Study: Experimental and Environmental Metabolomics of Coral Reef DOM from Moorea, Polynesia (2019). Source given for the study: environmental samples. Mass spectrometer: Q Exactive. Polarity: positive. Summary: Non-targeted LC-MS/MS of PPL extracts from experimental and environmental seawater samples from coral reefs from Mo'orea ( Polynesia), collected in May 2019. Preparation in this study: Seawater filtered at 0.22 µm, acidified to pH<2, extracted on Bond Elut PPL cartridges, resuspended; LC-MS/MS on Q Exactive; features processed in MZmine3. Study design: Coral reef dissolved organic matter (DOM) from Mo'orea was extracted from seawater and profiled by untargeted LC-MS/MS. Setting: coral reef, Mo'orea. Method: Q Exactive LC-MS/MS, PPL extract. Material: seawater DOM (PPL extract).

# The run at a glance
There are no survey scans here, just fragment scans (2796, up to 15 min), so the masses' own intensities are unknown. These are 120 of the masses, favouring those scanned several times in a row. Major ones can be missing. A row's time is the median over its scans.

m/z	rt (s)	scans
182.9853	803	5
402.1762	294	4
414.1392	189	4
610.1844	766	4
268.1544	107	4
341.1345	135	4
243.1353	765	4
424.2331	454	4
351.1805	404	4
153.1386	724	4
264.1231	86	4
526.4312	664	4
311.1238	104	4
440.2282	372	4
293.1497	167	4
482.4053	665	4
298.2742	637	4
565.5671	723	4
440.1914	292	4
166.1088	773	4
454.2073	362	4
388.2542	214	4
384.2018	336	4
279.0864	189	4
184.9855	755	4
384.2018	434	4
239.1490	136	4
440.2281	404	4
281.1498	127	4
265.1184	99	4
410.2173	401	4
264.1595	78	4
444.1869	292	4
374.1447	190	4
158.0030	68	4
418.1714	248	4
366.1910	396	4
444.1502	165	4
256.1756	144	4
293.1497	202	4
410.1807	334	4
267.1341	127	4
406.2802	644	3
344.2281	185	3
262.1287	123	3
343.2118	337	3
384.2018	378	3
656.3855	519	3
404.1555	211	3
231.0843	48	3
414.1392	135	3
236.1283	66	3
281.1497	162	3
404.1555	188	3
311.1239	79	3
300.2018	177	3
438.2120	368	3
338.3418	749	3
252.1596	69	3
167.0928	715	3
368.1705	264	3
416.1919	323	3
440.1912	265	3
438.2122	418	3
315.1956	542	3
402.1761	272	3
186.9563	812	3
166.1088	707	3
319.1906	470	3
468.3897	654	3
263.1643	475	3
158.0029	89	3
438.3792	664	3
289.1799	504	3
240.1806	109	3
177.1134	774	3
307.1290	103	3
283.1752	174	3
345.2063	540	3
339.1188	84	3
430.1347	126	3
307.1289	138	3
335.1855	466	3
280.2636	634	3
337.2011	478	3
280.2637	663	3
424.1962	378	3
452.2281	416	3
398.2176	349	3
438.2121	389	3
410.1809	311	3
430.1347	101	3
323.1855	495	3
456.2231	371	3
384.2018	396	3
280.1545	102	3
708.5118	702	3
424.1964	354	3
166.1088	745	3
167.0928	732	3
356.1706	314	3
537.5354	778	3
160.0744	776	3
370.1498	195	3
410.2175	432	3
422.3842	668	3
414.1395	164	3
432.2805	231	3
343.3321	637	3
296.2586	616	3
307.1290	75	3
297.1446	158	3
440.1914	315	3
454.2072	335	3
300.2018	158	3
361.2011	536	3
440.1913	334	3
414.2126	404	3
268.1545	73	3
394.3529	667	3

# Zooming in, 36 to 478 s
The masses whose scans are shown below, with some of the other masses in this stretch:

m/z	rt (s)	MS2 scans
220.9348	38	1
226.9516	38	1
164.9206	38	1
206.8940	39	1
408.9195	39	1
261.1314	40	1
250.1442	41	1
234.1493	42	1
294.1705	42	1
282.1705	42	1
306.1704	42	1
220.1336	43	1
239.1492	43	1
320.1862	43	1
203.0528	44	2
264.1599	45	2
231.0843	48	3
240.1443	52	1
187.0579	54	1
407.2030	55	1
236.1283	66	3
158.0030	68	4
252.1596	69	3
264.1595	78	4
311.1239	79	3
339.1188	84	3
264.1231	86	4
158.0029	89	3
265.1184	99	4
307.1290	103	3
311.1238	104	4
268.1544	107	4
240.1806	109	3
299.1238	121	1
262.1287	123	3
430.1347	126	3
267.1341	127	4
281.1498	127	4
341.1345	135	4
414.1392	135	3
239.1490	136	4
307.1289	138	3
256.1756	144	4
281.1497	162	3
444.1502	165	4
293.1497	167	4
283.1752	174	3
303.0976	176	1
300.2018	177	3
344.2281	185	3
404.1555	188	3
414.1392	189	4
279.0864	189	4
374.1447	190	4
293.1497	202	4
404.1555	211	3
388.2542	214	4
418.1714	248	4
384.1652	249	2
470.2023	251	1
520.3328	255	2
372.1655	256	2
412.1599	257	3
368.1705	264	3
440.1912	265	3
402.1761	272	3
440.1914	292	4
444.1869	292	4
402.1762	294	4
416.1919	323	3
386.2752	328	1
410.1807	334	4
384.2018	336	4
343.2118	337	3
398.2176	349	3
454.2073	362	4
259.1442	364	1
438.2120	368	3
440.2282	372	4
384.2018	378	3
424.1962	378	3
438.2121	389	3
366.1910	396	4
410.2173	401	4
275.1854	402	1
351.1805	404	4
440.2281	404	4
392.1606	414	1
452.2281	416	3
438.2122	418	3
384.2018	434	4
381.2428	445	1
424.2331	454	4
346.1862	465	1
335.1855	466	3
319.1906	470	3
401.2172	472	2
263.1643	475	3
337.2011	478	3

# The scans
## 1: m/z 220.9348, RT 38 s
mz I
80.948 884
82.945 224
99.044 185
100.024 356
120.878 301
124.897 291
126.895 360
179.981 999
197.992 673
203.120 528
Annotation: Likely inorganic or metal-containing ion. Estimated probability 0.80.

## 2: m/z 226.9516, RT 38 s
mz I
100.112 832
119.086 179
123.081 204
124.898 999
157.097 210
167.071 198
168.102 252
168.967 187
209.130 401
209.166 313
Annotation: Likely salt cluster ion. This scan alone may not settle the call. Estimated probability 0.95.

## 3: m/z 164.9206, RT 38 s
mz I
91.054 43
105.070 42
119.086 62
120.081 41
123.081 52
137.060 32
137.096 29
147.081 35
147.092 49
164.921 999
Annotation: Unassigned.

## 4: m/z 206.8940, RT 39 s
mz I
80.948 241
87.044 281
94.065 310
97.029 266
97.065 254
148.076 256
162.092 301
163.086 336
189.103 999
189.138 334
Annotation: Reads as salt cluster ion (CHO2Cl2Na4+). This scan alone may not settle the call. Estimated probability 0.93.

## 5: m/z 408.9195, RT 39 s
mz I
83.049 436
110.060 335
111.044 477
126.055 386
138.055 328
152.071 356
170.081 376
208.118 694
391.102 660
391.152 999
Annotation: Likely inorganic or metal-containing ion. This scan alone may not settle the call. Estimated probability 0.78.

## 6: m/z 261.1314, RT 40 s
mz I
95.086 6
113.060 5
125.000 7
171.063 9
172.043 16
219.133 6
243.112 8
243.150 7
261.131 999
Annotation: Ion formula probably C10H22NaO6+. This scan alone may not settle the call.

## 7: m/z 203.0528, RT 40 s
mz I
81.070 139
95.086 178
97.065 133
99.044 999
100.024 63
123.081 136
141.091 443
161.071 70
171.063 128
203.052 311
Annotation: Ion formula probably C6H12NaO6+. Estimated probability 0.65.
Fragment ions: 203.052 C6H12NaO6+ (precursor); 99.044 C5H7O2+

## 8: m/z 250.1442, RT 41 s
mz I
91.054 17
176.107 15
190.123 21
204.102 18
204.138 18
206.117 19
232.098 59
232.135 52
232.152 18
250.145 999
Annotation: Ion formula C14H20NO3+; adduct and structure open. Estimated probability 1.00.
Fragment ions: 250.145 C14H20NO3+ (precursor); 206.117 C12H16NO2+ (C2H4O lost); 204.138 C13H18NO+ (CH2O2 lost); 204.102 C12H14NO2+ (C2H6O lost); 190.123 C12H16NO+ (C2H4O2 lost); 176.107 C11H14NO+ (C3H6O2 lost); 91.054 C7H7+

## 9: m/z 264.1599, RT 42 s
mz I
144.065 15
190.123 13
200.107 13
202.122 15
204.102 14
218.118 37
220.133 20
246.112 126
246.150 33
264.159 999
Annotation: Ion formula C15H22NO3+; adduct and structure open.

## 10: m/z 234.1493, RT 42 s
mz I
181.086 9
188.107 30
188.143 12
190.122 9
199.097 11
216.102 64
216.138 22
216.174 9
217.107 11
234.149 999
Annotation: Ion formula C14H20NO2+; adduct and structure open.

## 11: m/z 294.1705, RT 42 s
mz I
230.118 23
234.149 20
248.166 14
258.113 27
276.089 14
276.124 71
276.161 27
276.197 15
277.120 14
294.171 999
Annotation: Ion formula C16H24NO4+; adduct and structure open. This scan alone may not settle the call.

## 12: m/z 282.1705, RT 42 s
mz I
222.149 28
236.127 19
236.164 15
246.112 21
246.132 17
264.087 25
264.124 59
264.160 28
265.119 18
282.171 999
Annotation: Ion formula probably C15H24NO4+. This scan alone may not settle the call. Estimated probability 0.75.
Fragment ions: 282.171 C15H24NO4+ (precursor); 264.160 C15H22NO3+ (H2O lost); 222.149 C13H20NO2+ (C2H4O2 lost)

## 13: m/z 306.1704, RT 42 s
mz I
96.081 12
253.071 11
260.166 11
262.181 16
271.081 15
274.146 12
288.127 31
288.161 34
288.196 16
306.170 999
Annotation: Ion formula C17H24NO4+; adduct and structure open. This scan alone may not settle the call.

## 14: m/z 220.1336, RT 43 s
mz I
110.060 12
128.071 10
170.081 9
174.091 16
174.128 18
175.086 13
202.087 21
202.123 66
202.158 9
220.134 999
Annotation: Ion C13H18NO2+, likely [M+H]+ of C13H17NO2; structure open. Estimated probability 0.75.
Fragment ions: 220.134 C13H18NO2+ (precursor); 202.123 C13H16NO+ (H2O lost); 174.128 C12H16N+ (CH2O2 lost); 174.091 C11H12NO+ (C2H6O lost); 128.071 C6H10NO2+ (C7H8 lost); 110.060 C6H8NO+

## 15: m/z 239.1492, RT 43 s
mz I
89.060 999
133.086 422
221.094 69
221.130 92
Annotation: Candidate ion formulas, none certain: C10H23O6+, score 0.53. The first would be C10H22O6 as [M+H]+. If C10H23O6+: fragment formulas: 133.086 C6H13O3+, 89.060 C4H9O2+. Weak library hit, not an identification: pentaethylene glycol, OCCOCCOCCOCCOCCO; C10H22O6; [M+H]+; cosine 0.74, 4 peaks.

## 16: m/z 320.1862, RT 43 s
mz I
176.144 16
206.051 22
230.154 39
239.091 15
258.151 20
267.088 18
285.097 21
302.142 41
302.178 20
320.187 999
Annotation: Ion formula probably C18H26NO4+. This scan alone may not settle the call.

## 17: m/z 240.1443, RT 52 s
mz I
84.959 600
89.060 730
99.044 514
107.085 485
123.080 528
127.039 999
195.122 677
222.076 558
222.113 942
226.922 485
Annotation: Ion formula probably C9H22NO6+. The call may need more than this one scan. Estimated probability 0.79.
Fragment ions: 195.122 C8H19O5+ (CH3NO lost); 127.039 C6H7O3+; 123.080 C8H11O+; 107.085 C8H11+; 99.044 C5H7O2+; 89.060 C4H9O2+

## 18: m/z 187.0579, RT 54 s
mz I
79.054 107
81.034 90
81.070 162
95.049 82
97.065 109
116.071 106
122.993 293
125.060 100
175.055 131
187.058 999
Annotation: Ion formula C6H12NaO5+; adduct and structure open. This scan alone may not settle the call.

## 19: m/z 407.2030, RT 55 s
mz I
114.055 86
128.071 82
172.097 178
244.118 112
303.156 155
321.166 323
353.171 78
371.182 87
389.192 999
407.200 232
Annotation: Precursor loses H2O to 389.192. Candidate ion formulas, none certain: C17H31N2O9+, score 0.74. The first would be C17H30N2O9 as [M+H]+. If C17H31N2O9+: peaks explained: 389.192 C17H29N2O8+, 371.182 C17H27N2O7+, 353.171 C17H25N2O6+, 321.166 C13H25N2O7+, 303.156 C13H23N2O6+, 244.118 C11H18NO5+, 172.097 C8H14NO3+, 128.071 C6H10NO2+, 114.055 C5H8NO2+.

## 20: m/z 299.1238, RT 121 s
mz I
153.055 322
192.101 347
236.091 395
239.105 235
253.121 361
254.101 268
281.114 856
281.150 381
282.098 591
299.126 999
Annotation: Ion formula C13H19N2O6+; adduct and structure open. Estimated probability 0.99.
Fragment ions: 299.126 C13H19N2O6+ (precursor); 282.098 C13H16NO6+ (NH3 lost); 281.114 C13H17N2O5+ (H2O lost); 236.091 C12H14NO4+ (CH5NO2 lost); 192.101 C11H14NO2+; 153.055 C8H9O3+

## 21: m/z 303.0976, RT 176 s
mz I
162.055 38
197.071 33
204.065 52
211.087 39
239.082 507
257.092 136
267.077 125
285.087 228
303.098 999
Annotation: Ion formula C15H15N2O5+; adduct and structure open. Estimated probability 1.00.
Fragment ions: 303.098 C15H15N2O5+ (precursor); 285.087 C15H13N2O4+ (H2O lost); 267.077 C15H11N2O3+ (2 H2O lost); 257.092 C14H13N2O3+ (CH2O2 lost); 239.082 C14H11N2O2+ (CH2O2 + H2O lost); 211.087 C13H11N2O+ (C2H4O4 lost); 204.065 C11H10NO3+ (C4H5NO2 lost); 197.071 C12H9N2O+; 162.055 C9H8NO2+

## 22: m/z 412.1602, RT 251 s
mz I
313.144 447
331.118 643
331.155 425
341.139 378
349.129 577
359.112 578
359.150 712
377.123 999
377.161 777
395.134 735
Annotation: Ion C19H26NO9+, likely [M+NH4]+ of C19H22O9; structure open. Estimated probability 0.92.
Fragment ions: 395.134 C19H23O9+ (NH3 lost); 377.123 C19H21O8+ (H2O + NH3 lost); 359.112 C19H19O7+ (2 H2O + NH3 lost); 349.129 C18H21O7+ (CH5NO2 lost); 331.118 C18H19O6+

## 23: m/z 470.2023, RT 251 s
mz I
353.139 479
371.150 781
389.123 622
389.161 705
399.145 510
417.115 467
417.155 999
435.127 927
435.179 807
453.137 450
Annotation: Ion C22H32NO10+, likely [M+NH4]+ of C22H28O10; structure open. Estimated probability 0.92.
Fragment ions: 417.155 C22H25O8+ (2 H2O + NH3 lost); 399.145 C22H23O7+; 389.161 C21H25O7+; 389.123 C20H21O8+; 371.150 C21H23O6+; 353.139 C21H21O5+

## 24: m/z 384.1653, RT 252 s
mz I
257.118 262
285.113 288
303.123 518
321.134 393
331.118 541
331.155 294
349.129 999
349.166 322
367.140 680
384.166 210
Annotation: Ion formula C18H26NO8+; adduct and structure open. Estimated probability 1.00.
Fragment ions: 384.166 C18H26NO8+ (precursor); 367.140 C18H23O8+ (NH3 lost); 349.129 C18H21O7+ (H2O + NH3 lost); 331.118 C18H19O6+ (2 H2O + NH3 lost); 321.134 C17H21O6+ (CH5NO2 lost); 303.123 C17H19O5+; 285.113 C17H17O4+; 257.118 C16H17O3+

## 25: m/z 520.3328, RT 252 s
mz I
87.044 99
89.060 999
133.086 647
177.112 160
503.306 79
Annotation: [M+NH4]+, C22H46O12, OCCOCCOCCOCCOCCOCCOCCOCCOCCOCCOCCO, undecaethylene glycol [level 2].
Fragment ions: 503.306 C22H47O12+ (NH3 lost); 177.112 C8H17O4+ (piece *CCOCCOCCOCCO); 133.086 C6H13O3+ (piece *CCOCCOCCO); 89.060 C4H9O2+ (piece *CCOCCO); 87.044 C4H7O2+

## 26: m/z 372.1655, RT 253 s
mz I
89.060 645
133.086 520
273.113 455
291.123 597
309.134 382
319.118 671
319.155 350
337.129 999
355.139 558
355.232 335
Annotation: Ion C17H26NO8+, likely [M+NH4]+ of C17H22O8; structure open. Estimated probability 0.99.
Fragment ions: 355.139 C17H23O8+ (NH3 lost); 337.129 C17H21O7+ (H2O + NH3 lost); 319.118 C17H19O6+ (2 H2O + NH3 lost); 309.134 C16H21O6+ (CH5NO2 lost); 291.123 C16H19O5+; 273.113 C16H17O4+; 133.086 C6H13O3+; 89.060 C4H9O2+

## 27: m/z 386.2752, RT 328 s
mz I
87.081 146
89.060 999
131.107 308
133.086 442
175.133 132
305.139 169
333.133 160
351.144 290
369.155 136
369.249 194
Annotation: Ion C17H40NO8+, likely [M+NH4]+ of C17H36O8; structure open. Estimated probability 0.99.
Candidates for C17H36O8 [M+NH4]+, with the chance of each: CCCOCCOCCOCCOCCOCCOCCOCCO: 27%; CC(C)OCCOCCOCCOCCOCCOCCOCCO: 7%; something else: 66%
Fragment ions: 369.249 C17H37O8+ (NH3 lost); 175.133 C9H19O3+; 133.086 C6H13O3+; 131.107 C7H15O2+; 89.060 C4H9O2+; 87.081 C5H11O+

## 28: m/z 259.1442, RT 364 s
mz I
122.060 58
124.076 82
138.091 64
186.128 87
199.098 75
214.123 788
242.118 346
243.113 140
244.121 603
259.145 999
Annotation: Ion C15H19N2O2+, likely [M+H]+ of C15H18N2O2; structure open. Estimated probability 0.90.
Fragment ions: 259.145 C15H19N2O2+ (precursor); 244.121 C14H16N2O2+•; 243.113 C14H15N2O2+ (CH4 lost); 242.118 C15H16NO2+ (NH3 lost); 214.123 C14H16NO+ (CH3NO lost); 186.128 C13H16N+ (C2H3NO2 lost); 138.091 C8H12NO+; 124.076 C7H10NO+; 122.060 C7H8NO+

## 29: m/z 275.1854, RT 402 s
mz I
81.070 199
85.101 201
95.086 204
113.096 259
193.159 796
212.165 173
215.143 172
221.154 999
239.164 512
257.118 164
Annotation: Ion C14H27O5+, likely [M+H]+ of C14H26O5; structure open. Estimated probability 0.88.
Fragment ions: 239.164 C14H23O3+ (2 H2O lost); 221.154 C14H21O2+ (3 H2O lost); 193.159 C13H21O+; 113.096 C7H13O+; 95.086 C7H11+; 85.101 C6H13+; 81.070 C6H9+

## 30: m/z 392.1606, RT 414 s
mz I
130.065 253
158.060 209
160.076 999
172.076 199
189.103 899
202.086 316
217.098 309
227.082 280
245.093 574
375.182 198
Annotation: Ion C22H22N3O4+, likely [M+H]+ of C22H21N3O4; structure open. Estimated probability 0.99.
Candidates for C22H21N3O4 [M+H]+, with the chance of each: N#CCCOc1ccc(C2OC(c3c[nH]c4ccccc34)C(=O)NC2CO)cc1: 22%; something else: 78%
Fragment ions: 245.093 C13H13N2O3+; 227.082 C13H11N2O2+; 217.098 C12H13N2O2+; 202.086 C12H12NO2+; 189.103 C11H13N2O+; 172.076 C11H10NO+; 160.076 C10H10NO+; 158.060 C10H8NO+; 130.065 C9H8N+

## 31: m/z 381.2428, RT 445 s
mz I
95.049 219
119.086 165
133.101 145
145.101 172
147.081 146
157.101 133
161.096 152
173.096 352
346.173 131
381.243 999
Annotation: Ion formula C25H33O3+; adduct and structure open. Estimated probability 0.96.
Fragment ions: 381.243 C25H33O3+ (precursor); 173.096 C12H13O+; 161.096 C11H13O+; 157.101 C12H13+; 147.081 C10H11O+; 145.101 C11H13+; 133.101 C10H13+; 119.086 C9H11+; 95.049 C6H7O+

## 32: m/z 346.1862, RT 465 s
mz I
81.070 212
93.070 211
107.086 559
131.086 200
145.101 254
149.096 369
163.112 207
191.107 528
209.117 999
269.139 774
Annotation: Ion C16H28NO7+, likely [M+NH4]+ of C16H24O7; structure open. Estimated probability 1.00.
Fragment ions: 269.139 C14H21O5+ (C2H7NO2 lost); 209.117 C12H17O3+; 163.112 C11H15O+; 149.096 C10H13O+; 145.101 C11H13+; 131.086 C10H11+; 107.086 C8H11+; 93.070 C7H9+; 81.070 C6H9+

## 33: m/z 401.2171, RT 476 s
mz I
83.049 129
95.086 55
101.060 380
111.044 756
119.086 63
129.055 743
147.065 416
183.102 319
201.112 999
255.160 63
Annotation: Ion formula C20H33O8+; adduct and structure open. Estimated probability 1.00. Likely class: Carboxylic acids and derivatives.
Fragment ions: 255.160 C14H23O4+; 201.112 C10H17O4+; 183.102 C10H15O3+; 147.065 C6H11O4+; 129.055 C6H9O3+; 119.086 C9H11+; 111.044 C6H7O2+; 101.060 C5H9O2+; 95.086 C7H11+; 83.049 C5H7O+

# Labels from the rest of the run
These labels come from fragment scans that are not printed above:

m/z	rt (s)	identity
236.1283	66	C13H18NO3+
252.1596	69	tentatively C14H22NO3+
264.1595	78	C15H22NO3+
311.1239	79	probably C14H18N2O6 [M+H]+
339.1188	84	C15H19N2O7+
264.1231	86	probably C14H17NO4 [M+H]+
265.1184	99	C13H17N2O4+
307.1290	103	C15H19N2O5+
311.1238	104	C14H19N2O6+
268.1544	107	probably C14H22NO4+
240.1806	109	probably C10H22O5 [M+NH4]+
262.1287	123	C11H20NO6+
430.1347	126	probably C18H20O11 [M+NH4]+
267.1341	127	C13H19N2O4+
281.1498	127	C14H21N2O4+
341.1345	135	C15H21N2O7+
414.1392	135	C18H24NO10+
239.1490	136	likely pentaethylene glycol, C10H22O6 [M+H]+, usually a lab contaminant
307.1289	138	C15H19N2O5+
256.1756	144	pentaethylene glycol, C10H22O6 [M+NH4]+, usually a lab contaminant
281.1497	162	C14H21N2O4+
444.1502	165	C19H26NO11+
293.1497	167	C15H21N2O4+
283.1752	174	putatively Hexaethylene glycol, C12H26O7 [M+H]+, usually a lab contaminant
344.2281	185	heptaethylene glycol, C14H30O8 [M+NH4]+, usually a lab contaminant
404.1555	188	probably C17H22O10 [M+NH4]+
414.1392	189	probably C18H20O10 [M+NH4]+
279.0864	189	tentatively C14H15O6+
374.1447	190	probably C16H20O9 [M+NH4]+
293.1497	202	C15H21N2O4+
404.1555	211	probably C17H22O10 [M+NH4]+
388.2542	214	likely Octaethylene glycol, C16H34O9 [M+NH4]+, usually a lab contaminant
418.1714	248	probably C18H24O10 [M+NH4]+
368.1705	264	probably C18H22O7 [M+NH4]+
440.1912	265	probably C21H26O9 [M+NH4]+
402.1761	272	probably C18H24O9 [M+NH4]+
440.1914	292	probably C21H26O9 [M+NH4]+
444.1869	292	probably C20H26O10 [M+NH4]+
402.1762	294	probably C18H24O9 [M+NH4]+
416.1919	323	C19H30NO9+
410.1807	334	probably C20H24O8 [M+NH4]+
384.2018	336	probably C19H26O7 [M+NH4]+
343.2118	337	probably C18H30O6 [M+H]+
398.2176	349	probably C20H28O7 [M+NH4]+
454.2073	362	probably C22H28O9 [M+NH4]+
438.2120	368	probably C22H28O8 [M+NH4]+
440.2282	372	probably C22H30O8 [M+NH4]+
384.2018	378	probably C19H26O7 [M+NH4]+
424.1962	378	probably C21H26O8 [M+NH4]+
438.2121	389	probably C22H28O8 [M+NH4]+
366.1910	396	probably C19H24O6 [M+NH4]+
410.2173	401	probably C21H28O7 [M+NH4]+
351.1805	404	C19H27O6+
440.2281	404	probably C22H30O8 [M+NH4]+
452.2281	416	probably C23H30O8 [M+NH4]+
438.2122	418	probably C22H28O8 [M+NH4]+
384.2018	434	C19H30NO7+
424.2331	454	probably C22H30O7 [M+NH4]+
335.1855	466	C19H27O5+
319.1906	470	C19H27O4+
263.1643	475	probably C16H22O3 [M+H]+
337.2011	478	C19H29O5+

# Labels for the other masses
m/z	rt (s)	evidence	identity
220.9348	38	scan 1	probably an inorganic or metal-containing ion
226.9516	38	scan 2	probably a salt cluster ion
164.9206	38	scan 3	no label
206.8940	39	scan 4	probably a salt cluster ion
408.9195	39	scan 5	probably an inorganic or metal-containing ion
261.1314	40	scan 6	tentatively C10H22NaO6+
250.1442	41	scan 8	C14H20NO3+
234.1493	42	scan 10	probably C14H20NO2+
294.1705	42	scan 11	probably C16H24NO4+
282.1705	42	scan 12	tentatively C15H24NO4+
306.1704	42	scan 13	probably C17H24NO4+
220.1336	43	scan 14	probably C13H17NO2 [M+H]+
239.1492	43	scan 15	no label
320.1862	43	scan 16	tentatively C18H26NO4+
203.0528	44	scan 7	tentatively C6H12NaO6+
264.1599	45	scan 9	probably C15H22NO3+
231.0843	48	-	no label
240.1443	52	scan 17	tentatively C9H22NO6+
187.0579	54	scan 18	probably C6H12NaO5+
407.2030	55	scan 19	no label
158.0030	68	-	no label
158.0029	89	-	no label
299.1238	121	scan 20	C13H19N2O6+
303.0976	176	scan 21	C15H15N2O5+
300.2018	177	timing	probably [M+NH4]+ of the molecule that gives 283.1752 (putatively Hexaethylene glycol), usually a lab contaminant
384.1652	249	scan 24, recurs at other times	C18H26NO8+ (perhaps background, or a peak's tail)
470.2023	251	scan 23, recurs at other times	probably C22H28O10 [M+NH4]+ (perhaps background, or a peak's tail)
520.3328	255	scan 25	putatively undecaethylene glycol, C22H46O12 [M+NH4]+, usually a lab contaminant
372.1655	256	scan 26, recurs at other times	probably C17H22O8 [M+NH4]+ (perhaps background, or a peak's tail)
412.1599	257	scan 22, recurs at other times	probably C19H22O9 [M+NH4]+ (perhaps background, or a peak's tail)
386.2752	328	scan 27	probably C17H36O8 [M+NH4]+
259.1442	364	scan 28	probably C15H18N2O2 [M+H]+
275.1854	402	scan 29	probably C14H26O5 [M+H]+
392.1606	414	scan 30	probably C22H21N3O4 [M+H]+
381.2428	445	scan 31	C25H33O3+
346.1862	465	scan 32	probably C16H24O7 [M+NH4]+
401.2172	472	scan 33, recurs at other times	C20H33O8+ (perhaps background, or a peak's tail)

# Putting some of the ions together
- At 174 s, 2 masses probably come from one molecule, putatively Hexaethylene glycol (C12H26O7), usually a lab contaminant: 283.1752 [M+H]+ and 300.2018 [M+NH4]+.